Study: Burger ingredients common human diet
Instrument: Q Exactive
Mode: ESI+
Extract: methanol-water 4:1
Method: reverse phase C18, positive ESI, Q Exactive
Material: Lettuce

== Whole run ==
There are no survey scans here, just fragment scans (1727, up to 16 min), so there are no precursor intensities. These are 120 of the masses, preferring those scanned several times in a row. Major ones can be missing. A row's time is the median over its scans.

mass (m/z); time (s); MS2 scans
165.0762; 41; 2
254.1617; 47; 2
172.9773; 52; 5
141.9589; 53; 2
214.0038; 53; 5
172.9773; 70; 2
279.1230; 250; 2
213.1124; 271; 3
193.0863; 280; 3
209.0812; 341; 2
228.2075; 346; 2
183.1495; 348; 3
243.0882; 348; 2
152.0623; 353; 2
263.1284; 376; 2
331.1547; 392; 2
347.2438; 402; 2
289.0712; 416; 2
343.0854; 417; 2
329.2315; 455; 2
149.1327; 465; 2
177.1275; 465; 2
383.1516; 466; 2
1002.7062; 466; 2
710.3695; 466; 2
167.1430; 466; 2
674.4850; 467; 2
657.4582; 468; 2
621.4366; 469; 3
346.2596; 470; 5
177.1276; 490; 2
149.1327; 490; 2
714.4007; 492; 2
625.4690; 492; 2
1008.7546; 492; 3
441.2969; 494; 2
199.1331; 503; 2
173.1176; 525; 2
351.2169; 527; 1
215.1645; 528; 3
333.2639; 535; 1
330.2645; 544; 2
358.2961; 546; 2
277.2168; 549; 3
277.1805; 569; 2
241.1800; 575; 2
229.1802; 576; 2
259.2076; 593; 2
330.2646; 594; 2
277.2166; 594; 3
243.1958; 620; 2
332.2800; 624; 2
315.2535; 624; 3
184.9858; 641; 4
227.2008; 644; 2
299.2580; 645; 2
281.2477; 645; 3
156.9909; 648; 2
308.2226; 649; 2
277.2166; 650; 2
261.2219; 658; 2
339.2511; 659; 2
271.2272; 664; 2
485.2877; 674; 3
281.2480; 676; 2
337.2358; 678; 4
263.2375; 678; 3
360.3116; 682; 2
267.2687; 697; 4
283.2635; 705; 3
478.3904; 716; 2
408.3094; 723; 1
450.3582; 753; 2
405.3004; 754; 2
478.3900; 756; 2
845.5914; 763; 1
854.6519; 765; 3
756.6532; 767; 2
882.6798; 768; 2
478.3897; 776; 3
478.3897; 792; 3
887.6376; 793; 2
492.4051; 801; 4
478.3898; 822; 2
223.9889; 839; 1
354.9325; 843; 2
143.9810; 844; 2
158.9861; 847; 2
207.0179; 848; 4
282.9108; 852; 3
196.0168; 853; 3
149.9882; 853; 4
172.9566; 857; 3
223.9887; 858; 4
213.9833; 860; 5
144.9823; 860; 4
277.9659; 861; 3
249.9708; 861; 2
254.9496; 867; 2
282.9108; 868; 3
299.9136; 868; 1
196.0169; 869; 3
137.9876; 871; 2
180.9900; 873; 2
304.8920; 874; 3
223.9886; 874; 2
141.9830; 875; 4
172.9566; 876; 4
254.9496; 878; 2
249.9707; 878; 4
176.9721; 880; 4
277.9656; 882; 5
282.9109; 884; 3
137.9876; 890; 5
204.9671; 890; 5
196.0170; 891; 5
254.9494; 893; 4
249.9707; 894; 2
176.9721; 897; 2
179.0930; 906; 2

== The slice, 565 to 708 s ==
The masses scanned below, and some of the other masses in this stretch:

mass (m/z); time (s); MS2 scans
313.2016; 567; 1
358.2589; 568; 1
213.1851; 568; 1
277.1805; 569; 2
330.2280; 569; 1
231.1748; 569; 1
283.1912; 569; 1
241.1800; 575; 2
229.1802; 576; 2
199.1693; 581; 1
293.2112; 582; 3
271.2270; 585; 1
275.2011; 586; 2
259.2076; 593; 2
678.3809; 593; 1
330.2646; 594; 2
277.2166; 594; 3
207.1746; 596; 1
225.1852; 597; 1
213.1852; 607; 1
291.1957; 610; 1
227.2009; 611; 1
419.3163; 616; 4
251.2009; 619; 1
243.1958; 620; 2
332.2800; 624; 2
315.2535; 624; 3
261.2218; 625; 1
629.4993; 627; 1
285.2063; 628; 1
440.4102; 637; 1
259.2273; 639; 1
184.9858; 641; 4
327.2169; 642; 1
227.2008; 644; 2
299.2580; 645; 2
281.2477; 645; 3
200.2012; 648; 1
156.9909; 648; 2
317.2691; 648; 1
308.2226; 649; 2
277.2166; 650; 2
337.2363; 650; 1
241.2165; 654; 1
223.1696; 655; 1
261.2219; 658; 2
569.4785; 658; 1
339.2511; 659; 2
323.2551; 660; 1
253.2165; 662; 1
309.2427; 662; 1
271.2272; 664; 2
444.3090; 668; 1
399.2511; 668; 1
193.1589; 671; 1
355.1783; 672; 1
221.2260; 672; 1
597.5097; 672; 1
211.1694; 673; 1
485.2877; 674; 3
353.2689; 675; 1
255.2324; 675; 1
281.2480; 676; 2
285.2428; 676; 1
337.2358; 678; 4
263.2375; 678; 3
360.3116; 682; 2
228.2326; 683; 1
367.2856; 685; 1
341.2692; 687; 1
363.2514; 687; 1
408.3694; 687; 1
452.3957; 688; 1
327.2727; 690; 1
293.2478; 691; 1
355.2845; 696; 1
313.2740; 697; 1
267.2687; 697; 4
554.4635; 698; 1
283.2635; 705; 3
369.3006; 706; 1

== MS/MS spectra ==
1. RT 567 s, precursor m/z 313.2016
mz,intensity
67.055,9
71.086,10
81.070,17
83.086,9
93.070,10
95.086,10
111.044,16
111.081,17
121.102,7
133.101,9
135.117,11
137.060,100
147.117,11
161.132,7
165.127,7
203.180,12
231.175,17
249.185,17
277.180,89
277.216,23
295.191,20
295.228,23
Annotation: Likely formula C17H28O5 ([M+H]+, ion C17H29O5+). (p = 0.92).
Ranked candidates for C17H28O5 [M+H]+:
- 11-(2-hydroxy-3,4-dimethyl-5-oxofuran-2-yl)undecanoic acid, CC1=C(C)C(O)(CCCCCCCCCCC(=O)O)OC1=O 0.46
- something else 0.54
Peak formulas, by exact mass:
- 67.055 C5H7+
- 71.086 C5H11+
- 81.070 C6H9+
- 83.086 C6H11+
- 93.070 C7H9+
- 95.086 C7H11+
- 111.044 C6H7O2+
- 111.081 C7H11O+
- 133.101 C10H13+
- 135.117 C10H15+
- 137.060 C8H9O2+
- 147.117 C11H15+
- 161.132 C12H17+
- 165.127 C11H17O+
- 203.180 C15H23+
- 231.175 C16H23O+
- 249.185 C16H25O2+ (CH2O2 + H2O lost)
- 277.180 C17H25O3+ (2 H2O lost)
- 295.191 C17H27O4+ (H2O lost)

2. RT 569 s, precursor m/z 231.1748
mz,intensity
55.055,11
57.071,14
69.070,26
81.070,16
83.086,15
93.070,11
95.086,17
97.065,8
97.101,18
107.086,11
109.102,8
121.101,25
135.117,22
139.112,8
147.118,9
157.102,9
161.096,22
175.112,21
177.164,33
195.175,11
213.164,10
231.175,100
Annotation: The ion is C16H23O+. A better scan would help confirm this. (p = 0.96).
Peak formulas, by exact mass:
- 55.055 C4H7+
- 57.071 C4H9+
- 69.070 C5H9+
- 81.070 C6H9+
- 83.086 C6H11+
- 93.070 C7H9+
- 95.086 C7H11+
- 97.065 C6H9O+
- 97.101 C7H13+
- 107.086 C8H11+
- 109.102 C8H13+
- 135.117 C10H15+ (C6H8O lost)
- 139.112 C9H15O+ (C7H8 lost)
- 147.118 C11H15+ (C5H8O lost)
- 157.102 C12H13+ (C4H10O lost)
- 161.096 C11H13O+ (C5H10 lost)
- 175.112 C12H15O+ (C4H8 lost)
- 177.164 C13H21+ (C3H2O lost)
- 213.164 C16H21+ (H2O lost)
- 231.175 C16H23O+ (precursor)

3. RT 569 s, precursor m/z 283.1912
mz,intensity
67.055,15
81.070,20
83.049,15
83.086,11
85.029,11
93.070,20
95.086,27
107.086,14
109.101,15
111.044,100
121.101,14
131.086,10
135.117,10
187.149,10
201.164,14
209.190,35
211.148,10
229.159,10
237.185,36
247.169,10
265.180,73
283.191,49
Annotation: The ion is C16H27O4+. (p = 1.00).
Peak formulas, by exact mass:
- 67.055 C5H7+
- 81.070 C6H9+
- 83.049 C5H7O+
- 83.086 C6H11+
- 85.029 C4H5O2+
- 93.070 C7H9+
- 95.086 C7H11+
- 107.086 C8H11+
- 109.101 C8H13+
- 111.044 C6H7O2+
- 131.086 C10H11+
- 135.117 C10H15+
- 187.149 C14H19+
- 201.164 C15H21+
- 209.190 C14H25O+ (C2H2O3 lost)
- 211.148 C16H19+
- 229.159 C16H21O+ (3 H2O lost)
- 237.185 C15H25O2+ (CH2O2 lost)
- 247.169 C16H23O2+ (2 H2O lost)
- 265.180 C16H25O3+ (H2O lost)
- 283.191 C16H27O4+ (precursor)

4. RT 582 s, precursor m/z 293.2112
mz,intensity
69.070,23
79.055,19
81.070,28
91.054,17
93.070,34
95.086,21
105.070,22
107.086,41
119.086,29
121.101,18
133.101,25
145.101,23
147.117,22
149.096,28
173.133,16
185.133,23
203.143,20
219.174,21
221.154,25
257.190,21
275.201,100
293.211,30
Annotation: Likely formula C18H28O3 ([M+H]+, ion C18H29O3+). (p = 0.82).
Peak formulas, by exact mass:
- 69.070 C5H9+
- 79.055 C6H7+
- 81.070 C6H9+
- 91.054 C7H7+
- 93.070 C7H9+
- 95.086 C7H11+
- 105.070 C8H9+
- 107.086 C8H11+
- 119.086 C9H11+
- 133.101 C10H13+
- 145.101 C11H13+
- 147.117 C11H15+
- 149.096 C10H13O+
- 173.133 C13H17+
- 203.143 C14H19O+ (C4H10O2 lost)
- 219.174 C15H23O+ (C3H6O2 lost)
- 221.154 C14H21O2+ (C4H8O lost)
- 257.190 C18H25O+ (2 H2O lost)
- 275.201 C18H27O2+ (H2O lost)
- 293.211 C18H29O3+ (precursor)

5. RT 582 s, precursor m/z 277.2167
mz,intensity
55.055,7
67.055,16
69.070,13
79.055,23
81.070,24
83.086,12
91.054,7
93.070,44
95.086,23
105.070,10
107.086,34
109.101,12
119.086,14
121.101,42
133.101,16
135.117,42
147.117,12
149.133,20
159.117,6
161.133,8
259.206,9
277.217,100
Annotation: The ion is C18H29O2+. (p = 1.00).
Peak formulas, by exact mass:
- 55.055 C4H7+
- 67.055 C5H7+
- 69.070 C5H9+
- 79.055 C6H7+
- 81.070 C6H9+
- 83.086 C6H11+
- 91.054 C7H7+
- 93.070 C7H9+
- 95.086 C7H11+
- 105.070 C8H9+
- 107.086 C8H11+
- 109.101 C8H13+
- 119.086 C9H11+
- 133.101 C10H13+
- 135.117 C10H15+
- 147.117 C11H15+
- 149.133 C11H17+
- 159.117 C12H15+
- 161.133 C12H17+
- 259.206 C18H27O+ (H2O lost)
- 277.217 C18H29O2+ (precursor)

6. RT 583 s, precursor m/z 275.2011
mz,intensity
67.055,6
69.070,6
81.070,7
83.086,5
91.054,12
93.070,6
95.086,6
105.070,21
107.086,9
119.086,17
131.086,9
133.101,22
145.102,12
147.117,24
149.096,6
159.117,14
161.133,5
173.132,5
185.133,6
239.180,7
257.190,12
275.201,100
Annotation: The ion is C18H27O2+. (p = 1.00).
Peak formulas, by exact mass:
- 67.055 C5H7+
- 69.070 C5H9+
- 81.070 C6H9+
- 83.086 C6H11+
- 91.054 C7H7+
- 93.070 C7H9+
- 95.086 C7H11+
- 105.070 C8H9+
- 107.086 C8H11+
- 119.086 C9H11+
- 131.086 C10H11+
- 133.101 C10H13+
- 145.102 C11H13+
- 147.117 C11H15+
- 149.096 C10H13O+
- 159.117 C12H15+
- 161.133 C12H17+
- 173.132 C13H17+
- 185.133 C14H17+ (C4H10O2 lost)
- 239.180 C18H23+ (2 H2O lost)
- 257.190 C18H25O+ (H2O lost)
- 275.201 C18H27O2+ (precursor)

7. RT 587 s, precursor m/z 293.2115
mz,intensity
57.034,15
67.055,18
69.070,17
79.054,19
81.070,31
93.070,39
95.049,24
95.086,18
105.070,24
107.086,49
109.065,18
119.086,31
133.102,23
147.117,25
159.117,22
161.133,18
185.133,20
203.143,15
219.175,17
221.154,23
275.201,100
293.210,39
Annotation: The ion is C18H29O3+. (p = 1.00).
Peak formulas, by exact mass:
- 57.034 C3H5O+
- 67.055 C5H7+
- 69.070 C5H9+
- 79.054 C6H7+
- 81.070 C6H9+
- 93.070 C7H9+
- 95.049 C6H7O+
- 95.086 C7H11+
- 105.070 C8H9+
- 107.086 C8H11+
- 109.065 C7H9O+
- 119.086 C9H11+
- 133.102 C10H13+
- 147.117 C11H15+
- 159.117 C12H15+
- 161.133 C12H17+
- 203.143 C14H19O+ (C4H10O2 lost)
- 219.175 C15H23O+ (C3H6O2 lost)
- 221.154 C14H21O2+ (C4H8O lost)
- 275.201 C18H27O2+ (H2O lost)
- 293.210 C18H29O3+ (precursor)

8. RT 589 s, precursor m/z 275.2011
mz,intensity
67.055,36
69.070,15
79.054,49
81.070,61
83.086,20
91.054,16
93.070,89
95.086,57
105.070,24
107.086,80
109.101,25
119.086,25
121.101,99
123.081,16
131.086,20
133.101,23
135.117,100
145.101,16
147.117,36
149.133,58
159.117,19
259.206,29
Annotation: The ion is C18H27O2+. (p = 1.00).
Peak formulas, by exact mass:
- 67.055 C5H7+
- 69.070 C5H9+
- 79.054 C6H7+
- 81.070 C6H9+
- 83.086 C6H11+
- 91.054 C7H7+
- 93.070 C7H9+
- 95.086 C7H11+
- 105.070 C8H9+
- 107.086 C8H11+
- 109.101 C8H13+
- 119.086 C9H11+
- 123.081 C8H11O+
- 131.086 C10H11+
- 133.101 C10H13+
- 135.117 C10H15+
- 145.101 C11H13+
- 147.117 C11H15+
- 149.133 C11H17+
- 159.117 C12H15+

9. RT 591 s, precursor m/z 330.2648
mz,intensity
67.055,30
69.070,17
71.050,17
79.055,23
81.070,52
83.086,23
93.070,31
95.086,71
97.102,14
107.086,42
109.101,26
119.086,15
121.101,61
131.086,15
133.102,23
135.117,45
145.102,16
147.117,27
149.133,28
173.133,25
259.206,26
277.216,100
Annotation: Likely formula C18H32O4 ([M+NH4]+, ion C18H36NO4+). (p = 0.93). Likely class: Fatty Acyls.
Peak formulas, by exact mass:
- 67.055 C5H7+
- 69.070 C5H9+
- 71.050 C4H7O+
- 79.055 C6H7+
- 81.070 C6H9+
- 83.086 C6H11+
- 93.070 C7H9+
- 95.086 C7H11+
- 97.102 C7H13+
- 107.086 C8H11+
- 109.101 C8H13+
- 119.086 C9H11+
- 131.086 C10H11+
- 133.102 C10H13+
- 135.117 C10H15+
- 145.102 C11H13+
- 147.117 C11H15+
- 149.133 C11H17+
- 173.133 C13H17+
- 259.206 C18H27O+
- 277.216 C18H29O2+ (2 H2O + NH3 lost)

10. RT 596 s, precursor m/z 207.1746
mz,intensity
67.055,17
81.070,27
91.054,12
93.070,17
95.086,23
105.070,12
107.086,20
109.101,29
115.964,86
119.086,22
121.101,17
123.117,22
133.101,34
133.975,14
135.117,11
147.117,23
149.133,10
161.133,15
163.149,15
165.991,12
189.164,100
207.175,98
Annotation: The ion is C14H23O+. (p = 0.98).
Peak formulas, by exact mass:
- 67.055 C5H7+
- 81.070 C6H9+
- 91.054 C7H7+
- 93.070 C7H9+
- 95.086 C7H11+
- 105.070 C8H9+
- 107.086 C8H11+
- 109.101 C8H13+ (C6H10O lost)
- 119.086 C9H11+ (C5H12O lost)
- 123.117 C9H15+ (C5H8O lost)
- 133.101 C10H13+ (C4H10O lost)
- 135.117 C10H15+ (C4H8O lost)
- 147.117 C11H15+ (C3H8O lost)
- 149.133 C11H17+ (C3H6O lost)
- 161.133 C12H17+ (C2H6O lost)
- 163.149 C12H19+ (C2H4O lost)
- 189.164 C14H21+ (H2O lost)
- 207.175 C14H23O+ (precursor)

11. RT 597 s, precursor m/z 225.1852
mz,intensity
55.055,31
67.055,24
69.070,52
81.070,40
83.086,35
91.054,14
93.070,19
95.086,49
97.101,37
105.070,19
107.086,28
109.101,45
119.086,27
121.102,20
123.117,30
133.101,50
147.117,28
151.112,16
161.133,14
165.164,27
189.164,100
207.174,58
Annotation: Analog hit: 12-Hydroxy lauric acid | O=C(O)CCCCCCCCCCCO | [M+H-H2O]+ | delta +26.0157 | +C2H2. Ion formula C14H25O2+. Most simply C2H2 more (two carbons and a double bond), position undetermined. The scaffold is a hypothesis.
Peak formulas, by exact mass:
- 55.055 C4H7+
- 67.055 C5H7+
- 69.070 C5H9+
- 81.070 C6H9+
- 83.086 C6H11+
- 93.070 C7H9+
- 95.086 C7H11+
- 97.101 C7H13+
- 105.070 C8H9+
- 107.086 C8H11+
- 109.101 C8H13+
- 119.086 C9H11+
- 123.117 C9H15+
- 147.117 C11H15+
- 151.112 C10H15O+ (C4H10O lost)
- 161.133 C12H17+
- 165.164 C12H21+ (C2H4O2 lost)
- 189.164 C14H21+ (2 H2O lost)
- 207.174 C14H23O+ (H2O lost)

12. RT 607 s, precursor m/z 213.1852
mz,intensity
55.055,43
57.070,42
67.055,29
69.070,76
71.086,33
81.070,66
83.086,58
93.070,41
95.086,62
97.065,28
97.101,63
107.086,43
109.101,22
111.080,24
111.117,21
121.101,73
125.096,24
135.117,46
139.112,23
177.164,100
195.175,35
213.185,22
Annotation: The ion is C13H25O2+. (p = 1.00).
Ranked candidates:
- 13-Hydroxytridecanoic acid, O=C(O)CCCCCCCCCCCCO as [M+H-H2O]+ 0.04
- delta-Tridecalactone, CCCCCCCCC1CCCC(=O)O1 as [M+H]+ 0.04
- 8-hydroxytridecanoic acid, CCCCCC(O)CCCCCCC(=O)O as [M+H-H2O]+ 0.03
- something else 0.89
Peak formulas, by exact mass:
- 55.055 C4H7+
- 57.070 C4H9+
- 67.055 C5H7+
- 69.070 C5H9+
- 71.086 C5H11+
- 81.070 C6H9+
- 83.086 C6H11+
- 93.070 C7H9+
- 95.086 C7H11+
- 97.065 C6H9O+
- 97.101 C7H13+
- 107.086 C8H11+
- 109.101 C8H13+
- 111.080 C7H11O+
- 111.117 C8H15+
- 125.096 C8H13O+ (C5H12O lost)
- 135.117 C10H15+
- 139.112 C9H15O+ (C4H10O lost)
- 177.164 C13H21+ (2 H2O lost)
- 195.175 C13H23O+ (H2O lost)
- 213.185 C13H25O2+ (precursor)

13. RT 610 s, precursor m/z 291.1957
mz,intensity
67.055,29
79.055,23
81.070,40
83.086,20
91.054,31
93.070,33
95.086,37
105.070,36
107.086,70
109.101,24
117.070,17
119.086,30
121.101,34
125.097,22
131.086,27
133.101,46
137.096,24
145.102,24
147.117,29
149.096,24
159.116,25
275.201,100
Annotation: The ion is C18H27O3+. (p = 1.00).
Peak formulas, by exact mass:
- 67.055 C5H7+
- 79.055 C6H7+
- 81.070 C6H9+
- 83.086 C6H11+
- 91.054 C7H7+
- 93.070 C7H9+
- 95.086 C7H11+
- 105.070 C8H9+
- 107.086 C8H11+
- 109.101 C8H13+
- 117.070 C9H9+
- 119.086 C9H11+
- 125.097 C8H13O+
- 131.086 C10H11+
- 133.101 C10H13+
- 137.096 C9H13O+
- 145.102 C11H13+
- 147.117 C11H15+
- 149.096 C10H13O+
- 159.116 C12H15+

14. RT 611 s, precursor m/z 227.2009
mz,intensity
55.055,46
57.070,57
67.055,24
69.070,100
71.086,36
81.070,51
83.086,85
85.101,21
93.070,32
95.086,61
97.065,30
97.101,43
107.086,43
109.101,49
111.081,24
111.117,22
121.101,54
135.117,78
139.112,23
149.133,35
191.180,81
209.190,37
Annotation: The ion is C14H27O2+. (p = 1.00).
Peak formulas, by exact mass:
- 55.055 C4H7+
- 57.070 C4H9+
- 67.055 C5H7+
- 69.070 C5H9+
- 71.086 C5H11+
- 81.070 C6H9+
- 83.086 C6H11+
- 85.101 C6H13+
- 93.070 C7H9+
- 95.086 C7H11+
- 97.065 C6H9O+
- 97.101 C7H13+
- 107.086 C8H11+
- 109.101 C8H13+
- 111.081 C7H11O+
- 111.117 C8H15+
- 139.112 C9H15O+ (C5H12O lost)
- 149.133 C11H17+
- 191.180 C14H23+ (2 H2O lost)
- 209.190 C14H25O+ (H2O lost)

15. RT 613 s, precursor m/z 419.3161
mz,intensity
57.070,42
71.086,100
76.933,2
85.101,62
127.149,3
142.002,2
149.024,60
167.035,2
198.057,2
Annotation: Formula C26H42O4 ([M+H]+), rings plus double bonds: 6. No structure assigned.
Peak formulas, by exact mass:
- 57.070 C4H9+
- 71.086 C5H11+
- 85.101 C6H13+
- 149.024 C8H5O3+

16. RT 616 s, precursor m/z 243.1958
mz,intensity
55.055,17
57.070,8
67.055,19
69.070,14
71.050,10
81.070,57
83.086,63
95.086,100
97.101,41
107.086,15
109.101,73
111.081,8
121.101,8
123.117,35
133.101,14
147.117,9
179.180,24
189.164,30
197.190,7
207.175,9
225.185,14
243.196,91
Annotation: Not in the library, but it fragments like FA 18:2;O offset by -54.0470 = -C4H6. Formula C14H26O3, [M+H]+. The scaffold is a hypothesis.
Peak formulas, by exact mass:
- 55.055 C4H7+
- 57.070 C4H9+
- 67.055 C5H7+
- 69.070 C5H9+
- 71.050 C4H7O+
- 81.070 C6H9+
- 83.086 C6H11+
- 95.086 C7H11+
- 97.101 C7H13+
- 107.086 C8H11+
- 109.101 C8H13+
- 111.081 C7H11O+
- 123.117 C9H15+
- 133.101 C10H13+
- 147.117 C11H15+
- 189.164 C14H21+ (3 H2O lost)
- 207.175 C14H23O+ (2 H2O lost)
- 225.185 C14H25O2+ (H2O lost)
- 243.196 C14H27O3+ (precursor)

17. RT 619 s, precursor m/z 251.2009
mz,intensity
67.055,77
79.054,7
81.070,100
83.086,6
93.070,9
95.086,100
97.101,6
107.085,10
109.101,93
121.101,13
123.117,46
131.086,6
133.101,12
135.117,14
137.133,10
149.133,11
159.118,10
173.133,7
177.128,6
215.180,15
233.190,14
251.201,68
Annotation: The ion is C16H27O2+. (p = 1.00).
Peak formulas, by exact mass:
- 67.055 C5H7+
- 79.054 C6H7+
- 81.070 C6H9+
- 83.086 C6H11+
- 93.070 C7H9+
- 95.086 C7H11+
- 97.101 C7H13+
- 107.085 C8H11+
- 109.101 C8H13+
- 123.117 C9H15+
- 131.086 C10H11+
- 133.101 C10H13+
- 135.117 C10H15+
- 137.133 C10H17+
- 149.133 C11H17+
- 173.133 C13H17+
- 177.128 C12H17O+ (C4H10O lost)
- 215.180 C16H23+ (2 H2O lost)
- 233.190 C16H25O+ (H2O lost)
- 251.201 C16H27O2+ (precursor)

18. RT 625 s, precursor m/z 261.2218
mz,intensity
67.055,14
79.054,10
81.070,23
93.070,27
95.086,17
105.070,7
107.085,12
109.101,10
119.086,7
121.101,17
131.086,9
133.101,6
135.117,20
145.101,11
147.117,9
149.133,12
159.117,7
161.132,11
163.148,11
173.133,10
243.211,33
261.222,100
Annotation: The ion is C18H29O+. (p = 1.00).
Peak formulas, by exact mass:
- 67.055 C5H7+
- 79.054 C6H7+
- 81.070 C6H9+
- 93.070 C7H9+
- 95.086 C7H11+
- 105.070 C8H9+
- 107.085 C8H11+
- 109.101 C8H13+
- 119.086 C9H11+
- 131.086 C10H11+
- 133.101 C10H13+
- 135.117 C10H15+
- 145.101 C11H13+
- 147.117 C11H15+
- 149.133 C11H17+
- 159.117 C12H15+
- 161.132 C12H17+
- 163.148 C12H19+ (C6H10O lost)
- 173.133 C13H17+ (C5H12O lost)
- 243.211 C18H27+ (H2O lost)
- 261.222 C18H29O+ (precursor)

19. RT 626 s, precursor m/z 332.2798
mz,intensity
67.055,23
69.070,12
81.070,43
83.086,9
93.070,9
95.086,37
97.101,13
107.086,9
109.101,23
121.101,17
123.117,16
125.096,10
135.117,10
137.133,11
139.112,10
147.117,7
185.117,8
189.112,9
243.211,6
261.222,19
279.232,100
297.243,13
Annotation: Likely formula C18H34O4 ([M+NH4]+, ion C18H38NO4+). (p = 0.96).
Peak formulas, by exact mass:
- 67.055 C5H7+
- 69.070 C5H9+
- 81.070 C6H9+
- 83.086 C6H11+
- 93.070 C7H9+
- 95.086 C7H11+
- 97.101 C7H13+
- 107.086 C8H11+
- 109.101 C8H13+
- 123.117 C9H15+
- 125.096 C8H13O+
- 135.117 C10H15+
- 137.133 C10H17+
- 139.112 C9H15O+
- 147.117 C11H15+
- 189.112 C9H17O4+
- 243.211 C18H27+
- 261.222 C18H29O+
- 279.232 C18H31O2+ (2 H2O + NH3 lost)
- 297.243 C18H33O3+ (H2O + NH3 lost)

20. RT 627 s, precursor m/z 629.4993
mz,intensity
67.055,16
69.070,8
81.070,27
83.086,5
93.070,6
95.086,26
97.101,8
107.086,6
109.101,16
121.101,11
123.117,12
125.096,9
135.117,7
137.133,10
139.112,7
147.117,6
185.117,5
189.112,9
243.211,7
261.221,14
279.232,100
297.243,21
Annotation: Elutes with scan 19, and the two masses fit one molecule, C18H34O4, as [M+NH4]+ there and [2M+H]+ here. The ion is then C36H69O8+.
Peak formulas, by exact mass:
- 67.055 C5H7+
- 69.070 C5H9+
- 81.070 C6H9+
- 83.086 C6H11+
- 93.070 C7H9+
- 95.086 C7H11+
- 97.101 C7H13+
- 107.086 C8H11+
- 109.101 C8H13+
- 123.117 C9H15+
- 125.096 C8H13O+
- 135.117 C10H15+
- 137.133 C10H17+
- 139.112 C9H15O+
- 147.117 C11H15+
- 185.117 C10H17O3+
- 189.112 C9H17O4+
- 243.211 C18H27+
- 261.221 C18H29O+
- 279.232 C18H31O2+
- 297.243 C18H33O3+

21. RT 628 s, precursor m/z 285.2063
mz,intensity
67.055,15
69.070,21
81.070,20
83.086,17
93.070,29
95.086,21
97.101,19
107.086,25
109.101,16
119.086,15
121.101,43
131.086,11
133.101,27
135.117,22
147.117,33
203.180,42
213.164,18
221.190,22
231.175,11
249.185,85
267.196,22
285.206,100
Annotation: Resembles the [M+H-H2O]+ spectrum of FA 18:2;O3 (m/z 311.2217); the precursor differs by -C2H2. That gives C16H29O4+. Treat the relationship as a lead only.
Peak formulas, by exact mass:
- 67.055 C5H7+
- 69.070 C5H9+
- 81.070 C6H9+
- 83.086 C6H11+
- 93.070 C7H9+
- 95.086 C7H11+
- 97.101 C7H13+
- 107.086 C8H11+
- 109.101 C8H13+
- 119.086 C9H11+
- 131.086 C10H11+
- 133.101 C10H13+
- 135.117 C10H15+
- 147.117 C11H15+
- 203.180 C15H23+
- 213.164 C16H21+
- 231.175 C16H23O+ (3 H2O lost)
- 249.185 C16H25O2+ (2 H2O lost)
- 267.196 C16H27O3+ (H2O lost)
- 285.206 C16H29O4+ (precursor)

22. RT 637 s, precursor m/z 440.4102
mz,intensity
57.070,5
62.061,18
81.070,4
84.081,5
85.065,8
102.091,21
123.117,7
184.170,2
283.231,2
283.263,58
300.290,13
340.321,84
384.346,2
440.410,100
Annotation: Likely formula C27H53NO3 ([M+H]+, ion C27H54NO3+). (p = 0.98).
Ranked candidates for C27H53NO3 [M+H]+:
- CCCCCCCCCCCCCCCC(=O)OCCN1C(C)(C)CC(O)CC1(C)C (in silico) 0.20
- something else 0.80
Peak formulas, by exact mass:
- 57.070 C4H9+
- 62.061 C2H8NO+
- 81.070 C6H9+
- 84.081 C5H10N+
- 85.065 C5H9O+
- 102.091 C5H12NO+
- 123.117 C9H15+
- 283.263 C18H35O2+
- 300.290 C18H38NO2+
- 340.321 C21H42NO2+
- 440.410 C27H54NO3+ (precursor)

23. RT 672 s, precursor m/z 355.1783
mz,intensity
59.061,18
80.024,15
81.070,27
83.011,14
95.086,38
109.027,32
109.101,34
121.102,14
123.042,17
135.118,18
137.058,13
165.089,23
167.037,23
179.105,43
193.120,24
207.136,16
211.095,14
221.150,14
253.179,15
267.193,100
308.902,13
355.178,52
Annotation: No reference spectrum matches. No formula scored well. Small ions: 135.118 C10H15+, 109.101 C8H13+, 95.086 C7H11+, 81.070 C6H9+.

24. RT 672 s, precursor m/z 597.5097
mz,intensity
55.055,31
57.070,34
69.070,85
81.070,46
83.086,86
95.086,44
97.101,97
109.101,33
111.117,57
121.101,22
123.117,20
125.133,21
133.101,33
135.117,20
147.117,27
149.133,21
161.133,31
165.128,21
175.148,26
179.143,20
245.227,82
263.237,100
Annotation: The ion is C36H69O6+. (p = 0.92).
Peak formulas, by exact mass:
- 55.055 C4H7+
- 57.070 C4H9+
- 69.070 C5H9+
- 81.070 C6H9+
- 83.086 C6H11+
- 95.086 C7H11+
- 97.101 C7H13+
- 109.101 C8H13+
- 111.117 C8H15+
- 123.117 C9H15+
- 125.133 C9H17+
- 133.101 C10H13+
- 135.117 C10H15+
- 147.117 C11H15+
- 149.133 C11H17+
- 161.133 C12H17+
- 165.128 C11H17O+
- 175.148 C13H19+
- 179.143 C12H19O+
- 245.227 C18H29+
- 263.237 C18H31O+

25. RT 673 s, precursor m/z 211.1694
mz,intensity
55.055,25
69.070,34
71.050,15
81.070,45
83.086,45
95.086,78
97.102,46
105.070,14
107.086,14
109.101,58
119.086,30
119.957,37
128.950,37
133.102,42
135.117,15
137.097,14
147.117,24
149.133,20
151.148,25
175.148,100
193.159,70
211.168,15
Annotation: The ion is C13H23O2+. (p = 1.00).
Peak formulas, by exact mass:
- 55.055 C4H7+
- 69.070 C5H9+
- 71.050 C4H7O+
- 81.070 C6H9+
- 83.086 C6H11+
- 95.086 C7H11+
- 97.102 C7H13+
- 105.070 C8H9+
- 107.086 C8H11+
- 109.101 C8H13+
- 133.102 C10H13+
- 135.117 C10H15+ (C3H8O2 lost)
- 137.097 C9H13O+ (C4H10O lost)
- 147.117 C11H15+
- 149.133 C11H17+ (C2H6O2 lost)
- 151.148 C11H19+ (C2H4O2 lost)
- 175.148 C13H19+ (2 H2O lost)
- 193.159 C13H21O+ (H2O lost)
- 211.168 C13H23O2+ (precursor)

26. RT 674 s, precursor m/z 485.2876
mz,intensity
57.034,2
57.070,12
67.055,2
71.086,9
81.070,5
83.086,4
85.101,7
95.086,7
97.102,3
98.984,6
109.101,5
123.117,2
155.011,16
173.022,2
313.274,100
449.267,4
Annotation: Tentative: LPG 16:0 (C22H45O9P, [M+H]+).
Peak formulas, by exact mass:
- 109.101 C8H13+
- 155.011 C3H8O5P+
- 173.022 C3H10O6P+
- 313.274 C19H37O3+
- 449.267 C22H42O7P+ (2 H2O lost)

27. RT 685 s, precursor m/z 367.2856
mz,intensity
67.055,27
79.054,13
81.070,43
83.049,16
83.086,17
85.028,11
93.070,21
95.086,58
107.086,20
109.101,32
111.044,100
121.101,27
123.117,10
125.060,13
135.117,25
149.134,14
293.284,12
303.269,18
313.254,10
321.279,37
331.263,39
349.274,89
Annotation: The ion is C22H39O4+. (p = 0.99).
Peak formulas, by exact mass:
- 67.055 C5H7+
- 79.054 C6H7+
- 81.070 C6H9+
- 83.049 C5H7O+
- 83.086 C6H11+
- 85.028 C4H5O2+
- 93.070 C7H9+
- 95.086 C7H11+
- 107.086 C8H11+
- 109.101 C8H13+
- 111.044 C6H7O2+
- 123.117 C9H15+
- 125.060 C7H9O2+
- 135.117 C10H15+
- 149.134 C11H17+
- 293.284 C20H37O+ (C2H2O3 lost)
- 303.269 C21H35O+ (CH2O2 + H2O lost)
- 313.254 C22H33O+ (3 H2O lost)
- 321.279 C21H37O2+ (CH2O2 lost)
- 331.263 C22H35O2+ (2 H2O lost)
- 349.274 C22H37O3+ (H2O lost)

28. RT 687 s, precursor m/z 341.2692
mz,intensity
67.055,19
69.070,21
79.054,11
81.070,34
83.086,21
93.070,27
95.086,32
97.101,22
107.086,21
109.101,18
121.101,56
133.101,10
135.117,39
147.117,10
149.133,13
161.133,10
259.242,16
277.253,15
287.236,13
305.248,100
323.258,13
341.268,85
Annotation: The ion is C20H37O4+. (p = 1.00).
Peak formulas, by exact mass:
- 67.055 C5H7+
- 69.070 C5H9+
- 79.054 C6H7+
- 81.070 C6H9+
- 83.086 C6H11+
- 93.070 C7H9+
- 95.086 C7H11+
- 97.101 C7H13+
- 107.086 C8H11+
- 109.101 C8H13+
- 133.101 C10H13+
- 135.117 C10H15+
- 147.117 C11H15+
- 149.133 C11H17+
- 161.133 C12H17+
- 259.242 C19H31+
- 277.253 C19H33O+ (CH2O2 + H2O lost)
- 287.236 C20H31O+ (3 H2O lost)
- 305.248 C20H33O2+ (2 H2O lost)
- 323.258 C20H35O3+ (H2O lost)
- 341.268 C20H37O4+ (precursor)

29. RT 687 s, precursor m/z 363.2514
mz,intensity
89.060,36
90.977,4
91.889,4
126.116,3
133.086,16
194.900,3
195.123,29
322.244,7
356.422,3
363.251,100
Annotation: The ion is C20H36NaO4+. Another ion of the same compound would help confirm this. (p = 0.98)

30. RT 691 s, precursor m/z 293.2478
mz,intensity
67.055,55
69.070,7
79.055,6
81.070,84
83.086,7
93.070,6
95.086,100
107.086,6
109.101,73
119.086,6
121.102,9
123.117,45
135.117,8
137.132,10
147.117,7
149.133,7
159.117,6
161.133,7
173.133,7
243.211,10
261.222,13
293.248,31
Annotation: The ion is C19H33O2+. (p = 1.00).
Peak formulas, by exact mass:
- 67.055 C5H7+
- 69.070 C5H9+
- 79.055 C6H7+
- 81.070 C6H9+
- 83.086 C6H11+
- 93.070 C7H9+
- 95.086 C7H11+
- 107.086 C8H11+
- 109.101 C8H13+
- 119.086 C9H11+
- 123.117 C9H15+
- 135.117 C10H15+
- 137.132 C10H17+
- 147.117 C11H15+
- 149.133 C11H17+
- 159.117 C12H15+
- 161.133 C12H17+
- 243.211 C18H27+
- 261.222 C18H29O+ (CH4O lost)
- 293.248 C19H33O2+ (precursor)

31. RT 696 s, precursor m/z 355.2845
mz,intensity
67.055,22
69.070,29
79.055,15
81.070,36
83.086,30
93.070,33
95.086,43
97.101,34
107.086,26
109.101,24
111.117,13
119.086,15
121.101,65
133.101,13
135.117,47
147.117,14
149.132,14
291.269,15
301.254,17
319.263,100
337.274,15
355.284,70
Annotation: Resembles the [M+H]+ spectrum of Nephrosteranic acid (CCCCCCCCCCCC1OC(=O)C(C)C1C(=O)O, m/z 299.2217); the precursor differs by +C4H8. Likely C21H38O4, observed as [M+H]+. Probably C4H8 more (longer chain); the site is not known. Treat the relationship as a lead only.
Peak formulas, by exact mass:
- 67.055 C5H7+
- 69.070 C5H9+
- 79.055 C6H7+
- 81.070 C6H9+
- 83.086 C6H11+
- 93.070 C7H9+
- 95.086 C7H11+
- 97.101 C7H13+
- 107.086 C8H11+
- 109.101 C8H13+
- 111.117 C8H15+
- 119.086 C9H11+
- 133.101 C10H13+
- 135.117 C10H15+
- 147.117 C11H15+
- 149.132 C11H17+
- 291.269 C20H35O+ (CH2O2 + H2O lost)
- 319.263 C21H35O2+ (2 H2O lost)
- 337.274 C21H37O3+ (H2O lost)
- 355.284 C21H39O4+ (precursor)

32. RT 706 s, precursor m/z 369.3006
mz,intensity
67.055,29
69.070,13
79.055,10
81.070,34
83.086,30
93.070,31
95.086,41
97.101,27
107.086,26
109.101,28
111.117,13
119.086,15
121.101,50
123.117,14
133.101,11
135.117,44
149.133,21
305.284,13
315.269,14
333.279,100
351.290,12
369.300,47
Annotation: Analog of FA 18:2; mass difference +88.0524, +C4H8O2. Formula C22H40O4, [M+H]+. The link is tentative.
Peak formulas, by exact mass:
- 67.055 C5H7+
- 69.070 C5H9+
- 81.070 C6H9+
- 83.086 C6H11+
- 93.070 C7H9+
- 95.086 C7H11+
- 97.101 C7H13+
- 107.086 C8H11+
- 109.101 C8H13+
- 111.117 C8H15+
- 119.086 C9H11+
- 123.117 C9H15+
- 133.101 C10H13+
- 135.117 C10H15+
- 149.133 C11H17+
- 333.279 C22H37O2+ (2 H2O lost)
- 351.290 C22H39O3+ (H2O lost)
- 369.300 C22H41O4+ (precursor)

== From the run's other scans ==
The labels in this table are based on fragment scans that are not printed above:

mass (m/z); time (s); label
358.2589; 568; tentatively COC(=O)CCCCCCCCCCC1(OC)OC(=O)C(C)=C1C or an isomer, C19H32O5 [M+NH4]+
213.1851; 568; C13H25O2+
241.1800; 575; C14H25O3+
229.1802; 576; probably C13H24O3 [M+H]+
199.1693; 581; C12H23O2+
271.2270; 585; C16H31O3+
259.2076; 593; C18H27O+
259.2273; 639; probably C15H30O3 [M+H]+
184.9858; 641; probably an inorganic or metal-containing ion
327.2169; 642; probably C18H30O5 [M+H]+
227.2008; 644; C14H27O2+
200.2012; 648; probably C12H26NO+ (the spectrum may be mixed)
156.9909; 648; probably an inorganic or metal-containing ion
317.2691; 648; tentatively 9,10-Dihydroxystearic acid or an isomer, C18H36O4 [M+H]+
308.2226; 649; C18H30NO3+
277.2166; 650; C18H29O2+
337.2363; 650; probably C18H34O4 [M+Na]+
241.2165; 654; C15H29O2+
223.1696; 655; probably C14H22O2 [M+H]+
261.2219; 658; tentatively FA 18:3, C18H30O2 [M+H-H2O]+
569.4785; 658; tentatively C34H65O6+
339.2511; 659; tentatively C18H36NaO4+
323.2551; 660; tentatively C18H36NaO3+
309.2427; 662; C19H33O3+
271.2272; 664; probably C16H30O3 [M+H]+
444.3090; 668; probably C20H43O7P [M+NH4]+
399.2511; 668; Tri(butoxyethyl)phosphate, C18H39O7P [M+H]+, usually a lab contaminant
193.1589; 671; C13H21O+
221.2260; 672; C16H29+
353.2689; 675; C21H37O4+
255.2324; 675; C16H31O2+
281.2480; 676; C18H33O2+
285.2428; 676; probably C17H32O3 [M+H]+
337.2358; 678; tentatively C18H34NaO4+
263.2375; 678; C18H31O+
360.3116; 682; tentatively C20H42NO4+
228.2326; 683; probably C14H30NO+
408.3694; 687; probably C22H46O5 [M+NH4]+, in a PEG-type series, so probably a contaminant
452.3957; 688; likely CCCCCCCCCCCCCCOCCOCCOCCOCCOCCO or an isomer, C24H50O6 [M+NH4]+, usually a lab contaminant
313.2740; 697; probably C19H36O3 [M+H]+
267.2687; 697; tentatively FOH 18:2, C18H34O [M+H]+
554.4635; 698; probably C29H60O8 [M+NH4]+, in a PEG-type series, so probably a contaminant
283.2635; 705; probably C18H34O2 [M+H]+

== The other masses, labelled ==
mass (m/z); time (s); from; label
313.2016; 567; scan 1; probably C17H28O5 [M+H]+
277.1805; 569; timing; probably [M+H-2H2O]+ of the molecule that gives 313.2016 (C17H28O5)
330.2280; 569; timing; probably [M+NH4]+ of the molecule that gives 313.2016 (C17H28O5)
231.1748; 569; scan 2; probably C16H23O+
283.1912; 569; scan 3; C16H27O4+
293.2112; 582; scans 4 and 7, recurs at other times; probably C18H28O3 [M+H]+ (perhaps background, or a peak's tail)
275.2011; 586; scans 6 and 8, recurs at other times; C18H27O2+ (perhaps background, or a peak's tail)
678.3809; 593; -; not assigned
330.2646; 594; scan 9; probably C18H32O4 [M+NH4]+
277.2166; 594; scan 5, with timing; probably [M+H-2H2O]+ of the molecule that gives 330.2646 (C18H32O4)
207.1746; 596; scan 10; C14H23O+
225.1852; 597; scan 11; C14H25O2+
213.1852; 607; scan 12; C13H25O2+
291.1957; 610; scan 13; C18H27O3+
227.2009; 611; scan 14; C14H27O2+
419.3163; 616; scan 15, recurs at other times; probably C26H42O4 [M+H]+ (perhaps background, or a peak's tail)
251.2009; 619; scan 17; C16H27O2+
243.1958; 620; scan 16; probably C14H26O3 [M+H]+
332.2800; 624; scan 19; probably C18H34O4 [M+NH4]+
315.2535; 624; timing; probably [M+H]+ of the molecule that gives 332.2800 (C18H34O4)
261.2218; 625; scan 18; C18H29O+
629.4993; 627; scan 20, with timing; probably [2M+H]+ of the molecule that gives 332.2800 (C18H34O4)
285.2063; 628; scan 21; C16H29O4+
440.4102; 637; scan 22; probably C27H53NO3 [M+H]+
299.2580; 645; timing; probably [M+H-H2O]+ of the molecule that gives 317.2691 (tentatively 9,10-Dihydroxystearic acid or an isomer)
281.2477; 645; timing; probably [M+H-2H2O]+ of the molecule that gives 317.2691 (tentatively 9,10-Dihydroxystearic acid or an isomer)
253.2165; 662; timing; probably [M+H-H2O]+ of the molecule that gives 271.2272 (C16H30O3)
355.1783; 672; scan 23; not assigned
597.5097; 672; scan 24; C36H69O6+
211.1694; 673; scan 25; C13H23O2+
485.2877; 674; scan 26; tentatively LPG 16:0 or an isomer, C22H45O9P [M+H]+
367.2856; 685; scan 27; C22H39O4+
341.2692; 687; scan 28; C20H37O4+
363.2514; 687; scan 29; probably C20H36NaO4+
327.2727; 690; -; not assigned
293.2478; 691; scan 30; C19H33O2+
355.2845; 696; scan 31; probably C21H38O4 [M+H]+
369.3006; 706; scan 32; probably C22H40O4 [M+H]+

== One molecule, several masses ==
- At 567 s, 3 masses probably come from one molecule, C17H28O5: 313.2016 [M+H]+, 330.2280 [M+NH4]+ and 277.1805 [M+H-2H2O]+.
- At 594 s, 2 masses probably come from one molecule, C18H32O4: 330.2646 [M+NH4]+ and 277.2166 [M+H-2H2O]+.
- At 624 s, 3 masses probably come from one molecule, C18H34O4: 332.2800 [M+NH4]+, 315.2535 [M+H]+ and 629.4993 [2M+H]+.
- At 648 s, 3 masses probably come from one molecule, tentatively 9,10-Dihydroxystearic acid or an isomer (C18H36O4): 317.2691 [M+H]+, 299.2580 [M+H-H2O]+ and 281.2477 [M+H-2H2O]+.
- At 664 s, 2 masses probably come from one molecule, C16H30O3: 271.2272 [M+H]+ and 253.2165 [M+H-H2O]+.